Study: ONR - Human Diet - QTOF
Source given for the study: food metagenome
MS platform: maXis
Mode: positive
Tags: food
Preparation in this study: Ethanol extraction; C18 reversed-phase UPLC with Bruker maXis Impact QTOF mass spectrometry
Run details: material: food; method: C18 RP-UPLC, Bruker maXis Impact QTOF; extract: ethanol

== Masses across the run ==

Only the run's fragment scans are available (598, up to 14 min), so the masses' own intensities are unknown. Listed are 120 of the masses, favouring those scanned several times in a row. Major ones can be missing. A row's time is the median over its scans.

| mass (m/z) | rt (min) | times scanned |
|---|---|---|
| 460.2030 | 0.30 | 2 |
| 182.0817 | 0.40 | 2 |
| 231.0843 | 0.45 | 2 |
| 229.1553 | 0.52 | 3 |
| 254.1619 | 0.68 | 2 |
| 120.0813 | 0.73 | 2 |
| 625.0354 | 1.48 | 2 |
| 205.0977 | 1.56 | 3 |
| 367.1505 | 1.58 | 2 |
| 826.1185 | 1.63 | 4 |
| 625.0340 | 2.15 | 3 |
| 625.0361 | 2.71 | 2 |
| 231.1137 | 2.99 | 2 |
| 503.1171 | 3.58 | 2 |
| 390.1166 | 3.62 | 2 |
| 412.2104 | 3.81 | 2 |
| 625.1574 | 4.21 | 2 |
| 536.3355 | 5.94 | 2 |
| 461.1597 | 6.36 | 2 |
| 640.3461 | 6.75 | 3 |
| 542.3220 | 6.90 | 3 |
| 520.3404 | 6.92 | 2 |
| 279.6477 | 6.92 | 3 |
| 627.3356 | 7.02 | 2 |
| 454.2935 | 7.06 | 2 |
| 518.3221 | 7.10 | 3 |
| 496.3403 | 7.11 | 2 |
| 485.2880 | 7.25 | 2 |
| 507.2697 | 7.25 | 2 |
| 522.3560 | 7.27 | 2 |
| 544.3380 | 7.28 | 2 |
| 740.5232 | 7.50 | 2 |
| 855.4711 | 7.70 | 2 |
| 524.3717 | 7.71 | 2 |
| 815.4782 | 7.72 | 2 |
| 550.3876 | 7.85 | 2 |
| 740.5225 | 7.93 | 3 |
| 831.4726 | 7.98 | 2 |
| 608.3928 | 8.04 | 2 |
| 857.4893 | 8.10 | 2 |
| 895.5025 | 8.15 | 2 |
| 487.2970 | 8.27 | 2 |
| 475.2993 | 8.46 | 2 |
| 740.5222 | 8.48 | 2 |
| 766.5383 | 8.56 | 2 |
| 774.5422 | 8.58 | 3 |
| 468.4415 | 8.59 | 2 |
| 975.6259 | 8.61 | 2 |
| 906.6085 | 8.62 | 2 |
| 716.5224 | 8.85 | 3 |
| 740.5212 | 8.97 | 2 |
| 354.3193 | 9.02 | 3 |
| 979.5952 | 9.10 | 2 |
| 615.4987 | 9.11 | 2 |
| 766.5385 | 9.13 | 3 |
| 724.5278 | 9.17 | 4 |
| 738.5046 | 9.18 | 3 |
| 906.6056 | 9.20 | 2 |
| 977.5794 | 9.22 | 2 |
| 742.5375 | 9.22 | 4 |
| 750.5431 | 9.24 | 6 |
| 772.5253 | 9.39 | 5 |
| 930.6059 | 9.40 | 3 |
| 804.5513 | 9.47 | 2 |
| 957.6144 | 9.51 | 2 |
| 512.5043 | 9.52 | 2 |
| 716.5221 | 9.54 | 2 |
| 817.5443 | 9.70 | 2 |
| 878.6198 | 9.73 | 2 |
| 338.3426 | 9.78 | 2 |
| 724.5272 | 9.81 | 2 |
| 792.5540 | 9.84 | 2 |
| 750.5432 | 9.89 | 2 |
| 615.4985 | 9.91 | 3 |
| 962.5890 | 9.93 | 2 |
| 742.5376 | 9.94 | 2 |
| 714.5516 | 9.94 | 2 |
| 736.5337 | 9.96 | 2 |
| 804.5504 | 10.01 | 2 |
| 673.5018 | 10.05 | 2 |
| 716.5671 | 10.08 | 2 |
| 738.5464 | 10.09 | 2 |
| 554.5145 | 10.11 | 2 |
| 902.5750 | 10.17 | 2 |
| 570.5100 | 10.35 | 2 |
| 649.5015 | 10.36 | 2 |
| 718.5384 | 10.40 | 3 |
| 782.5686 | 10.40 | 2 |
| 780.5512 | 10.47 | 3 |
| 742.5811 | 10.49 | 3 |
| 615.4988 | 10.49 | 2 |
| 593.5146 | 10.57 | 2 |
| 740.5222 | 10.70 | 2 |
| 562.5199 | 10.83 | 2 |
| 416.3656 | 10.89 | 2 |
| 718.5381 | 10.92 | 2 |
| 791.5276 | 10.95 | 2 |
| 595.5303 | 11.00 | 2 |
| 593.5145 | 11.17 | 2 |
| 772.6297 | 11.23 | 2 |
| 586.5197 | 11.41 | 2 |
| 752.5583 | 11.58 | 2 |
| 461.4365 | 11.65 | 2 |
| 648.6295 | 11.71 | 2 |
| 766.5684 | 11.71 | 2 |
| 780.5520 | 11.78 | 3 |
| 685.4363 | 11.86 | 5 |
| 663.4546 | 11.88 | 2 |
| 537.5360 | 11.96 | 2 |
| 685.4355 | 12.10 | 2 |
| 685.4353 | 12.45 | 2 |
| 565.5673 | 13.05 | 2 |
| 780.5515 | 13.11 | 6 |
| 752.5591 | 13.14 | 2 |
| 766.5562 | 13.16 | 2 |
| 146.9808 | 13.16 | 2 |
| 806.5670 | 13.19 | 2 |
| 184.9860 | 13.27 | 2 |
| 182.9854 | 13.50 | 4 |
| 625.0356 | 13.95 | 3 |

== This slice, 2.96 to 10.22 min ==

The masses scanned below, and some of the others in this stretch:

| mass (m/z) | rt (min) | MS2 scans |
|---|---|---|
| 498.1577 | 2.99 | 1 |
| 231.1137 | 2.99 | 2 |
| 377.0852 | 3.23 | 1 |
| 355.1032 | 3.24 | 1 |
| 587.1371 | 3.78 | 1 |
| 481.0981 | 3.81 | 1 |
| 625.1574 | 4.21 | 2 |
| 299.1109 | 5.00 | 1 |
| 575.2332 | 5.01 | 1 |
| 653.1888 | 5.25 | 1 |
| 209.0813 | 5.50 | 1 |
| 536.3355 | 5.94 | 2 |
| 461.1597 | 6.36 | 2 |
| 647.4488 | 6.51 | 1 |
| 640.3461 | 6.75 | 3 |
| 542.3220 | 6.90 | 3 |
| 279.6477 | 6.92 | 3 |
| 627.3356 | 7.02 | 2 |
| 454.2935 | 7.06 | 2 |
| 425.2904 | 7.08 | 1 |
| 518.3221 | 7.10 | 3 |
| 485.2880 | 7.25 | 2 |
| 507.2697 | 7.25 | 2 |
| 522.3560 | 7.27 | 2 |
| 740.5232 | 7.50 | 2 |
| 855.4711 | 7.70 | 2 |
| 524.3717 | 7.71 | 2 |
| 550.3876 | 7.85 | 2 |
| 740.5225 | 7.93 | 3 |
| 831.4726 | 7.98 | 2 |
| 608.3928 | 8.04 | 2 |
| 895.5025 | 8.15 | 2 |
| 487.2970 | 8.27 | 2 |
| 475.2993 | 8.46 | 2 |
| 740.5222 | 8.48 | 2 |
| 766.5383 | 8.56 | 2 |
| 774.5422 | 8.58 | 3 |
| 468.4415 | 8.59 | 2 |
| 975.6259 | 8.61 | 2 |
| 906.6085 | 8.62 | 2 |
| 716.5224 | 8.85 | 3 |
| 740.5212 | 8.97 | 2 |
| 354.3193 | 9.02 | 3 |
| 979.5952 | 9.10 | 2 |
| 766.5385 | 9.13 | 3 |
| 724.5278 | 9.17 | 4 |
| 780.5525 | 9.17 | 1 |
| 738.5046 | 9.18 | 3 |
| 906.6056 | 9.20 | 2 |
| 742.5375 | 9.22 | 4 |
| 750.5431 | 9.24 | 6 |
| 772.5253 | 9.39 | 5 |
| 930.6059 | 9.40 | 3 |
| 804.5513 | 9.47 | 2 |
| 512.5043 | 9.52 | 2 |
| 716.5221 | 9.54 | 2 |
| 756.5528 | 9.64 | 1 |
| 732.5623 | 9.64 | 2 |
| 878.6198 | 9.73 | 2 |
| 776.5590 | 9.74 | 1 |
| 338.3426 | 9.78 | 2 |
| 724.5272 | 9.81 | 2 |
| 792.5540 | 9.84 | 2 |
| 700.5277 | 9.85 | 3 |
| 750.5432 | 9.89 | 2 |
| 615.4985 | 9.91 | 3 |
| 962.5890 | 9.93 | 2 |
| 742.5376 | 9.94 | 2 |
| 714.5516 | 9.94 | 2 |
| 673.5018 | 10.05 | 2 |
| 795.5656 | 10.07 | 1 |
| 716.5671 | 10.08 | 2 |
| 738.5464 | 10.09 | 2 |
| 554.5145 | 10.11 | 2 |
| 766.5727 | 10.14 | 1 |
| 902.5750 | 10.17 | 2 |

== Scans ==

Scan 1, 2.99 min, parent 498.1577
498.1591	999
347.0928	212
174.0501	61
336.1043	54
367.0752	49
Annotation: The ion is C20H29NNaO12+. This scan alone may not settle the call.

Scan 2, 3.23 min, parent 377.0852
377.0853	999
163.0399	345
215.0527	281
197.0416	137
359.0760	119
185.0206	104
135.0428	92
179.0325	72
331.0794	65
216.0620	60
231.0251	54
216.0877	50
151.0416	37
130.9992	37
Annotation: [M+Na]+ of C16H18O9, probably Chlorogenic Acid, O=C(C=Cc1ccc(O)c(O)c1)OC1CC(O)(C(=O)O)CC(O)C1O.
Annotated peaks:
- 135.0428 C6H8NaO2+
- 163.0399 C9H7O3+ caffeoyl acylium
- 179.0325 C7H8NaO4+
- 185.0206 C9H6NaO3+
- 215.0527 C7H12NaO6+
- 331.0794 C15H16NaO7+
- 359.0760 C16H16NaO8+
- 377.0853 precursor
Chance of each structure for C16H18O9 [M+Na]+:
- 73% Chlorogenic Acid, O=C(C=Cc1ccc(O)c(O)c1)OC1CC(O)(C(=O)O)CC(O)C1O
- 5% Cryptochlorogenic acid, O=C(C=Cc1ccc(O)c(O)c1)OC1C(O)CC(O)(C(=O)O)CC1O
- 3% 1-Caffeoylquinic acid, O=C(C=Cc1ccc(O)c(O)c1)OC1(C(=O)O)CC(O)C(O)C(O)C1
- 19% none of these

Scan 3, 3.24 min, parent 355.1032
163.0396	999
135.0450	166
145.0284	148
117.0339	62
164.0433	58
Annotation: Appears at about the same time as scan 2, and together they fit one molecule, C16H18O9, as [M+Na]+ there and [M+H]+ here. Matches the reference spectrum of Chlorogenic Acid. Formula C16H18O9, ion [M+H]+, structure OC1CC(O)(C(=O)O)CC(OC(=O)C=Cc2ccc(O)c(O)c2)C1O. The isomer Cryptochlorogenic acid (O=C(C=Cc1ccc(O)c(O)c1)OC1C(O)CC(O)(C(=O)O)CC1O) fits about as well.
Annotated peaks:
- 117.0339 C8H5O+
- 135.0450 C8H7O2+
- 145.0284 C9H5O2+
- 163.0396 C9H7O3+

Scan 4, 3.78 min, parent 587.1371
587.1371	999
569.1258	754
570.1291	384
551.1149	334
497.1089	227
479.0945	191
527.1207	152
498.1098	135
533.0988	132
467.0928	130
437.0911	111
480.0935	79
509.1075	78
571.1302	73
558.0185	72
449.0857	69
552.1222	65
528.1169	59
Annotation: Likely Schaftoside, O=c1cc(-c2ccc(O)cc2)oc2c(C3OCC(O)C(O)C3O)c(O)c(C3OC(CO)C(O)C(O)C3O)c(O)c12 or a close isomer (C26H28O14, [M+Na]+).
Annotated peaks:
- 437.0911 C14H22NaO14+
- 449.0857 C22H18NaO9+
- 479.0945 C23H20NaO10+
- 480.0935 C21H20O13+•
- 569.1258 C26H26NaO13+
- 587.1371 precursor
Chance of each structure for C26H28O14 [M+Na]+:
- 11% Schaftoside, O=c1cc(-c2ccc(O)cc2)oc2c(C3OCC(O)C(O)C3O)c(O)c(C3OC(CO)C(O)C(O)C3O)c(O)c12
- 6% Apigenin 6-C-glucoside 8-C-arabinoside, O=c1cc(-c2ccc(O)cc2)oc2c(C3OC(CO)C(O)C3O)c(O)c(C3OC(CO)C(O)C(O)C3O)c(O)c12
- 5% Isoschaftoside, O=c1cc(-c2ccc(O)cc2)oc2c(C3OC(CO)C(O)C(O)C3O)c(O)c(C3OCC(O)C(O)C3O)c(O)c12
- 78% none of these

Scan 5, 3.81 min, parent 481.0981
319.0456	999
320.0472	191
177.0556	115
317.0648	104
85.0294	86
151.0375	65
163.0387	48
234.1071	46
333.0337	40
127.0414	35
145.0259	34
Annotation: [M+H]+ of C21H20O13; a weak lead is myricetin 4'-O-glucopyranoside, O=c1c(O)c(-c2cc(O)c(OC3OC(CO)C(O)C(O)C3O)c(O)c2)oc2cc(O)cc(O)c12 or something close to it.
Annotated peaks:
- 85.0294 C4H5O2+
- 163.0387 C9H7O3+
- 177.0556 C10H9O3+
- 319.0456 C15H11O8+

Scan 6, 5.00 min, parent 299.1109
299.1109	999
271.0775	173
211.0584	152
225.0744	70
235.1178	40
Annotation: C12H20O7, seen as [M+Na]+; assigned to Triethyl citrate, CCOC(=O)CC(O)(CC(=O)OCC)C(=O)OCC. Likely class: Carboxylic acids and derivatives.
Annotated peaks:
- 211.0584 C8H12NaO5+
- 225.0744 C9H14NaO5+
- 235.1178 C10H19O6+
- 299.1109 precursor
Chance of each structure for C12H20O7 [M+Na]+:
- 92% Triethyl citrate, CCOC(=O)CC(O)(CC(=O)OCC)C(=O)OCC
- 8% none of these

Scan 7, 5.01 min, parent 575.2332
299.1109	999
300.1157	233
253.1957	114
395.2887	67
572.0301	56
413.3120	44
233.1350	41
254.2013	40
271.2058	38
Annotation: Appears at about the same time as scan 6, and the two masses fit one molecule, C12H20O7, as [M+Na]+ there and [2M+Na]+ here. [2M+Na]+ of C12H20O7, probably Triethyl citrate, CCOC(=O)CC(O)(CC(=O)OCC)C(=O)OCC. Another ion of the same compound would help confirm this.
Annotated peaks:
- 253.1957 C19H25+
- 299.1109 C12H20NaO7+

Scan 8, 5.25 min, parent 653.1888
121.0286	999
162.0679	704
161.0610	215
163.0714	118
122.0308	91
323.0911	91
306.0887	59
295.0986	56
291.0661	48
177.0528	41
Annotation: Tentative composition C33H33O14+.
Annotated peaks:
- 121.0286 C7H5O2+
- 161.0610 C10H9O2+
- 162.0679 C10H10O2+•
- 291.0661 C18H11O4+
- 295.0986 C18H15O4+
- 323.0911 C19H15O5+

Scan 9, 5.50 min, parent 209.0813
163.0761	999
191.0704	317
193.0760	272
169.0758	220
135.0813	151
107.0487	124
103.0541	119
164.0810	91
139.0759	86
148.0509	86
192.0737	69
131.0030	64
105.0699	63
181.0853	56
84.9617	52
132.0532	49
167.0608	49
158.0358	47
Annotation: Tentative composition C11H13O4+. The call may need more than this one scan.
Annotated peaks:
- 103.0541 C8H7+
- 105.0699 C8H9+
- 107.0487 C7H7O+
- 135.0813 C9H11O+
- 139.0759 C8H11O2+
- 163.0761 C10H11O2+
- 191.0704 C11H11O3+

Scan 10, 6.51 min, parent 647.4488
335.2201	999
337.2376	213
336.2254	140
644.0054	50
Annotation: Tentative composition C36H64NaO8+.
Annotated peaks:
- 335.2201 C18H32NaO4+

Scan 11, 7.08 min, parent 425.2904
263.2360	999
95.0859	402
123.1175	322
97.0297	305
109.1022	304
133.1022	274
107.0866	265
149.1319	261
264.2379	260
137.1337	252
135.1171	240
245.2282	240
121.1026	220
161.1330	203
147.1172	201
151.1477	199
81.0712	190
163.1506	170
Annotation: The ion is C24H41O6+.
Annotated peaks:
- 81.0712 C6H9+
- 95.0859 C7H11+
- 97.0297 C5H5O2+
- 107.0866 C8H11+
- 109.1022 C8H13+
- 121.1026 C9H13+
- 123.1175 C9H15+
- 133.1022 C10H13+
- 135.1171 C10H15+
- 137.1337 C10H17+
- 147.1172 C11H15+
- 151.1477 C11H19+
- 161.1330 C12H17+
- 245.2282 C18H29+

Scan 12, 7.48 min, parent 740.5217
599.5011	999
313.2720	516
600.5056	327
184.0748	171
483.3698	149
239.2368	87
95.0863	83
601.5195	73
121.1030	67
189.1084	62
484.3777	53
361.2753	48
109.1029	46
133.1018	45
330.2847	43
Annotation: The ion is C41H75NO8P+.

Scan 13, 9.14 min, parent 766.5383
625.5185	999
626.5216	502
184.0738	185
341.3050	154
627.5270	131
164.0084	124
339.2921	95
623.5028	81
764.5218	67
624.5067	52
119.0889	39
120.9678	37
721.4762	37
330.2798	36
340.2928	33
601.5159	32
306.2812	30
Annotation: The ion is C43H77NO8P+.

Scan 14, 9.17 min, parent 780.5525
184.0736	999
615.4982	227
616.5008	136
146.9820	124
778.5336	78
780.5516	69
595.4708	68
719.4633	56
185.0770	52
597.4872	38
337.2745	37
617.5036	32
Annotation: Likely formula C44H78NO8P ([M+H]+, ion C44H79NO8P+).
Annotated peaks:
- 184.0736 C5H15NO4P+
- 595.4708 C32H68O7P+
- 615.4982 C39H67O5+
- 780.5516 precursor

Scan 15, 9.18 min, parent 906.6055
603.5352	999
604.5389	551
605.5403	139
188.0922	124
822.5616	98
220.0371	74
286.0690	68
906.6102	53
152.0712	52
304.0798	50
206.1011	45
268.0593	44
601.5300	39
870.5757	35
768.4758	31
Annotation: [M+H]+ of C47H88NO13P; a weak lead is CCCCCC=CCC=CCCCCCCCC(=O)OC(COC(=O)CCCCCCCCCCCCCCCCC)COP(=O)(O)OCCNCC1(O)OCC(O)C(O)C1O or something close to it.
Annotated peaks:
- 152.0712 C8H10NO2+
- 188.0922 C8H14NO4+
- 220.0371 C7H11NO5P+
- 268.0593 C8H15NO7P+
- 286.0690 C8H17NO8P+
- 304.0798 C8H19NO9P+
- 603.5352 C39H71O4+
- 906.6102 precursor
Chance of each structure for C47H88NO13P [M+H]+:
- 29% CCCCCC=CCC=CCCCCCCCC(=O)OC(COC(=O)CCCCCCCCCCCCCCCCC)COP(=O)(O)OCCNCC1(O)OCC(O)C(O)C1O
- 71% none of these

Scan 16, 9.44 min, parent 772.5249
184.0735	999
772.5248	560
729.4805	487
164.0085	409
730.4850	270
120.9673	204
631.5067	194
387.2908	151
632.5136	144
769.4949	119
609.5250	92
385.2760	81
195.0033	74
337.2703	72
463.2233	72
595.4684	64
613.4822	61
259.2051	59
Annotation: Tentative composition C43H76NNaO7P+.
Annotated peaks:
- 164.0085 C2H8NNaO4P+
- 195.0033 C3H9NaO6P+
- 385.2760 C25H37O3+
- 387.2908 C25H39O3+
- 463.2233 C23H37NaO6P+
- 632.5136 C37H72NNaO3P+
- 730.4850 C40H70NNaO7P+
- 772.5248 precursor

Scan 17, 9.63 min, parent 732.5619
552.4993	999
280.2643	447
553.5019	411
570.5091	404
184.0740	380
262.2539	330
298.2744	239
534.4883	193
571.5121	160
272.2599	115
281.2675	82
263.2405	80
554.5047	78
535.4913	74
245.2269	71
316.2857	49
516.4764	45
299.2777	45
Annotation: Level 4: C40H77NO10 | [M+H]+.
Annotated peaks:
- 245.2269 C18H29+
- 262.2539 C18H32N+
- 272.2599 C16H34NO2+
- 280.2643 C18H34NO+
- 298.2744 C18H36NO2+
- 316.2857 C18H38NO3+
- 534.4883 C34H64NO3+
- 552.4993 C34H66NO4+
- 570.5091 C34H68NO5+

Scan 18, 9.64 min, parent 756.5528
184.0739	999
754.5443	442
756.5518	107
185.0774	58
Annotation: phosphatidylcholine; PC 34:3; C42H78NO8P; [M+H]+.
Annotated peaks:
- 184.0739 C5H15NO4P+
- 756.5518 precursor

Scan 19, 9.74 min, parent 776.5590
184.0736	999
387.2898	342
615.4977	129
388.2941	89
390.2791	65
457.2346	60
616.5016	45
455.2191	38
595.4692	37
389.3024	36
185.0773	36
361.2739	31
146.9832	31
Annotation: The ion is C45H79NO7P+. Likely class: Glycerophospholipids.
Annotated peaks:
- 184.0736 C5H15NO4P+
- 387.2898 C25H39O3+
- 457.2346 C23H38O7P+

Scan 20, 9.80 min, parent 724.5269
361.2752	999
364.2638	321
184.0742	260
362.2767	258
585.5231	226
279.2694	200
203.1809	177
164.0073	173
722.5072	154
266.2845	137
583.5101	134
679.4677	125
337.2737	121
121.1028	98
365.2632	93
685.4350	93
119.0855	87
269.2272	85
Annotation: The ion is C41H75NO7P+.
Annotated peaks:
- 119.0855 C9H11+
- 184.0742 C5H15NO4P+
- 203.1809 C15H23+
- 266.2845 C18H36N+
- 269.2272 C20H29+
- 279.2694 C19H35O+
- 337.2737 C21H37O3+
- 361.2752 C23H37O3+
- 583.5101 C39H67O3+
- 585.5231 C39H69O3+

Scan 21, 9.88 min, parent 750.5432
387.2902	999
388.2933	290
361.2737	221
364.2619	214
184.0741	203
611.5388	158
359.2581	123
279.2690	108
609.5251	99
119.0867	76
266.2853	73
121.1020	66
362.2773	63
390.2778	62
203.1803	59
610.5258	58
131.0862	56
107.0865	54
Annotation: The ion is C43H77NO7P+. Likely class: Glycerophospholipids.
Annotated peaks:
- 107.0865 C8H11+
- 119.0867 C9H11+
- 121.1020 C9H13+
- 131.0862 C10H11+
- 184.0741 C5H15NO4P+
- 203.1803 C15H23+
- 266.2853 C18H36N+
- 279.2690 C19H35O+
- 359.2581 C23H35O3+
- 361.2737 C23H37O3+
- 364.2619 C18H39NO4P+
- 387.2902 C25H39O3+
- 390.2778 C20H41NO4P+
- 611.5388 C41H71O3+

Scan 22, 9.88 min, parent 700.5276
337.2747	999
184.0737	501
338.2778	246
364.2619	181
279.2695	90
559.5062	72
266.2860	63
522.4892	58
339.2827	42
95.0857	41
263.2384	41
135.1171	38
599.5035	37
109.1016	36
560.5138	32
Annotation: The ion is C39H75NO7P+.
Annotated peaks:
- 95.0857 C7H11+
- 184.0737 C5H15NO4P+
- 263.2384 C18H31O+
- 266.2860 C18H36N+
- 279.2695 C19H35O+
- 337.2747 C21H37O3+
- 364.2619 C18H39NO4P+
- 522.4892 C33H64NO3+

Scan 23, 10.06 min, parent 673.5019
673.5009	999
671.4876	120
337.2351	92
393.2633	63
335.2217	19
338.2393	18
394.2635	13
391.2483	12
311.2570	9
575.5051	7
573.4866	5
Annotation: Tentative composition C39H70NaO7+.
Annotated peaks:
- 311.2570 C17H36NaO3+
- 337.2351 C18H34NaO4+
- 673.5009 precursor

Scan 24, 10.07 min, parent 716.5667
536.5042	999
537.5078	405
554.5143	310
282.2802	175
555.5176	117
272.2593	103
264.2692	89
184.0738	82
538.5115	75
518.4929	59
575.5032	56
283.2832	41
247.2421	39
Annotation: Likely formula C40H77NO9 ([M+H]+, ion C40H78NO9+). Likely class: Sphingolipids.
Annotated peaks:
- 264.2692 C18H34N+
- 272.2593 C16H34NO2+
- 282.2802 C18H36NO+
- 518.4929 C34H64NO2+
- 536.5042 C34H66NO3+
- 554.5143 C34H68NO4+
- 575.5032 C37H67O4+

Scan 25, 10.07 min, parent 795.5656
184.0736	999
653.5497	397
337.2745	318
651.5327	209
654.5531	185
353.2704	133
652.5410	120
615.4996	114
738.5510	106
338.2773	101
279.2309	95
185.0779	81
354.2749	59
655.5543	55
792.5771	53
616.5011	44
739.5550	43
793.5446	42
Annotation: The ion is C44H80N2O8P+.
Annotated peaks:
- 184.0736 C5H15NO4P+
- 337.2745 C21H37O3+
- 353.2704 C21H37O4+

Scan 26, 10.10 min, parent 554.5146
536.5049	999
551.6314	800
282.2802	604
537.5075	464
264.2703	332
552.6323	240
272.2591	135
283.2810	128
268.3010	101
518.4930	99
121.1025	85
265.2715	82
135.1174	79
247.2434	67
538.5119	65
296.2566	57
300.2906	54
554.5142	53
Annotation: Likely formula C34H67NO4 ([M+H]+, ion C34H68NO4+).
Annotated peaks:
- 121.1025 C9H13+
- 135.1174 C10H15+
- 247.2434 C18H31+
- 264.2703 C18H34N+
- 268.3010 C18H38N+
- 272.2591 C16H34NO2+
- 282.2802 C18H36NO+
- 300.2906 C18H38NO2+
- 518.4930 C34H64NO2+
- 536.5049 C34H66NO3+
- 554.5142 precursor

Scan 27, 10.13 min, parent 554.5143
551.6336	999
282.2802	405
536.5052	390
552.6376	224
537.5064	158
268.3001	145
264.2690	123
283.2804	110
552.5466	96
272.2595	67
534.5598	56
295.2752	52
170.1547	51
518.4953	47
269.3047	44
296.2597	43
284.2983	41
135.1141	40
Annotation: The ion is C34H68NO4+. Much of the strong signal is not assigned to this ion.

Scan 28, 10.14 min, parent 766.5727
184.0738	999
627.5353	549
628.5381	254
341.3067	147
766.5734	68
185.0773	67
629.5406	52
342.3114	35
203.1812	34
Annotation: [M+H]+ of PC O-36:5, C44H80NO7P (rule-based lipid annotation). Sum composition; the individual chains are not resolved.
Annotated peaks:
- 184.0738 C5H15NO4P+
- 341.3067 C21H41O3+
- 627.5353 C41H71O4+
- 766.5734 precursor

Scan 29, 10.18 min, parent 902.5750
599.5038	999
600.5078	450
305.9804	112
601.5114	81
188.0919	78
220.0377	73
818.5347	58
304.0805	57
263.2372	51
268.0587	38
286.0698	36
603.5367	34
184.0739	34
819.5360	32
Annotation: Likely formula C47H84NO13P ([M+H]+, ion C47H85NO13P+).
Annotated peaks:
- 188.0919 C8H14NO4+
- 220.0377 C7H11NO5P+
- 263.2372 C18H31O+
- 304.0805 C8H19NO9P+
- 599.5038 C39H67O4+
- 818.5347 C46H77NO9P+
Chance of each structure for C47H84NO13P [M+H]+:
- 22% CCCCCC=CCC=CCCCCCCCC(=O)OCC(COP(=O)(O)OCCNCC1(O)OCC(O)C(O)C1O)OC(=O)CCCCCCCC=CCC=CCCCCC (in silico)
- 78% none of these

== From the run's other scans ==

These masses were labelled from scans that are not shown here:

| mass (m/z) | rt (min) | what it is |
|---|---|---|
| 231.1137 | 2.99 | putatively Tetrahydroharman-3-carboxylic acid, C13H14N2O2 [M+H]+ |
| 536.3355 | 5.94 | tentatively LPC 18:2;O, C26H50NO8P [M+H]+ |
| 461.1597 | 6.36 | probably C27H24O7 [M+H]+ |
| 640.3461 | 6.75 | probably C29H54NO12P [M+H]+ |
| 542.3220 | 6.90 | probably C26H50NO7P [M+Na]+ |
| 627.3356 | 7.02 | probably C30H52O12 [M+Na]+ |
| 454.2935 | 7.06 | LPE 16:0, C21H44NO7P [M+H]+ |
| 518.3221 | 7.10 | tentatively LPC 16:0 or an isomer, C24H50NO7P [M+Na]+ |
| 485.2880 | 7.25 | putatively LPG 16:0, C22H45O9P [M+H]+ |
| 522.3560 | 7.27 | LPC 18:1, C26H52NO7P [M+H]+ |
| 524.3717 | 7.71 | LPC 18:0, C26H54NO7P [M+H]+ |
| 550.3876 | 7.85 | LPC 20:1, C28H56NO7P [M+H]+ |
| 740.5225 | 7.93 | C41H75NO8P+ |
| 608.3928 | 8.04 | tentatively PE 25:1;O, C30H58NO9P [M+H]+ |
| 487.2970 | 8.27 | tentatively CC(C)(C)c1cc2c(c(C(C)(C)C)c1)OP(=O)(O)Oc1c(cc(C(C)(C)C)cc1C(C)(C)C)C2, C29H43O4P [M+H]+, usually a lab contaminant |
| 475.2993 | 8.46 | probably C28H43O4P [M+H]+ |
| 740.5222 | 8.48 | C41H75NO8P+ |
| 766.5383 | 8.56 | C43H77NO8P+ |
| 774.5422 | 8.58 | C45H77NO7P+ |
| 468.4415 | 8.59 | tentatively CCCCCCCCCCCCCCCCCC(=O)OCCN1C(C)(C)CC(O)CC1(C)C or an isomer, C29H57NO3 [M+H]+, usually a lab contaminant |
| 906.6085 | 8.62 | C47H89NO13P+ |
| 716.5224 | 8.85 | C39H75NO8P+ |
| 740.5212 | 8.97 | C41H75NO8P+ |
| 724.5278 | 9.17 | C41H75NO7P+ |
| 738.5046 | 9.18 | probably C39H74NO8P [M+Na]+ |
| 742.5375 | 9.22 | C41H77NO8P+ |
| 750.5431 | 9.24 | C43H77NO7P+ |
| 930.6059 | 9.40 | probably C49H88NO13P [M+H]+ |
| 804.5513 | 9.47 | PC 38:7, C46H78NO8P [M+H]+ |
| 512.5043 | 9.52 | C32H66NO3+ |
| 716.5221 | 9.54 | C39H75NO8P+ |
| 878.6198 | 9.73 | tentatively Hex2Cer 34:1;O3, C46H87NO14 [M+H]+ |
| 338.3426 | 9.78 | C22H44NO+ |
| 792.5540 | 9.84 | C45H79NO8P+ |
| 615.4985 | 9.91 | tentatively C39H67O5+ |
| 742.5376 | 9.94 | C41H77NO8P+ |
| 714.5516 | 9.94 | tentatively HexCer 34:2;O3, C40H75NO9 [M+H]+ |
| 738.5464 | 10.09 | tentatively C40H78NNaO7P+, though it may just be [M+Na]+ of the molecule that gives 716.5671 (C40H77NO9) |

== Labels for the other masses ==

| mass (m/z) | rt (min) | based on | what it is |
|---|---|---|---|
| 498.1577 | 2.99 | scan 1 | probably C20H29NNaO12+ |
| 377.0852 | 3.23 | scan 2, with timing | probably [M+Na]+ of the molecule that gives 355.1032 (putatively Chlorogenic Acid or an isomer) |
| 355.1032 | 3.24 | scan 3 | putatively Chlorogenic Acid or an isomer, C16H18O9 [M+H]+ |
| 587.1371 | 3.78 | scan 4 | likely Schaftoside or an isomer, C26H28O14 [M+Na]+ |
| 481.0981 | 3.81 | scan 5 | tentatively myricetin 4'-O-glucopyranoside or an isomer, C21H20O13 [M+H]+ |
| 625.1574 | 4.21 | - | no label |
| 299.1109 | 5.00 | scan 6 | Triethyl citrate, C12H20O7 [M+Na]+, usually a lab contaminant |
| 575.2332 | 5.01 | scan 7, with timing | probably [2M+Na]+ of the molecule that gives 299.1109 (Triethyl citrate), usually a lab contaminant |
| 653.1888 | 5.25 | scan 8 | tentatively C33H33O14+ |
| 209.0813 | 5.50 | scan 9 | tentatively C11H13O4+ |
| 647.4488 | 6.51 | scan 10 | tentatively C36H64NaO8+ |
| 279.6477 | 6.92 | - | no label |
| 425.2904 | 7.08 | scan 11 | C24H41O6+ |
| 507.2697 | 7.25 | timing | probably [M+Na]+ of the molecule that gives 485.2880 (putatively LPG 16:0) |
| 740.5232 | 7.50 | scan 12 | probably C41H75NO8P+ |
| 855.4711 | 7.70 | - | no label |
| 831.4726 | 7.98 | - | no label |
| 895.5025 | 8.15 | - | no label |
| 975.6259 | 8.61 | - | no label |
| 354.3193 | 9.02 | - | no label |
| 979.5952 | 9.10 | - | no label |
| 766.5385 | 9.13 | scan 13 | probably C43H77NO8P+ |
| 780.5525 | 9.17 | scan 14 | probably C44H78NO8P [M+H]+ |
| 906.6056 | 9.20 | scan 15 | tentatively CCCCCC=CCC=CCCCCCCCC(=O)OC(COC(=O)CCCCCCCCCCCCCCCCC)COP(=O)(O)OCCNCC1(O)OCC(O)C(O)C1O or an isomer, C47H88NO13P [M+H]+ |
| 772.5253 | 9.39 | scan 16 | tentatively C43H76NNaO7P+ |
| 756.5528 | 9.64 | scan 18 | PC 34:3, C42H78NO8P [M+H]+ |
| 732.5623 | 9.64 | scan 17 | probably C40H77NO10 [M+H]+ |
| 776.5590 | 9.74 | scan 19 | C45H79NO7P+ |
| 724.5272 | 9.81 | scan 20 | C41H75NO7P+ |
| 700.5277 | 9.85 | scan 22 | C39H75NO7P+ |
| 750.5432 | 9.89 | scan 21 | C43H77NO7P+ |
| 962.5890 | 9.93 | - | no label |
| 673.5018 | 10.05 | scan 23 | tentatively C39H70NaO7+ |
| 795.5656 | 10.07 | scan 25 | C44H80N2O8P+ |
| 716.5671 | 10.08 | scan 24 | probably C40H77NO9 [M+H]+ |
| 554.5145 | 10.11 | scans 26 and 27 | probably C34H67NO4 [M+H]+ |
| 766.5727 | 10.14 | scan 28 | PC O-36:5, C44H80NO7P [M+H]+ |
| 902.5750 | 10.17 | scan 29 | probably C47H84NO13P [M+H]+ |

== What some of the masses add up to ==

- At 3.24 min, 2 masses probably come from one molecule, putatively Chlorogenic Acid or an isomer (C16H18O9): 355.1032 [M+H]+ and 377.0852 [M+Na]+.
- At 5.00 min, 2 masses probably come from one molecule, Triethyl citrate (C12H20O7), usually a lab contaminant: 299.1109 [M+Na]+ and 575.2332 [2M+Na]+.
- At 7.25 min, 2 masses probably come from one molecule, putatively LPG 16:0 (C22H45O9P): 485.2880 [M+H]+ and 507.2697 [M+Na]+.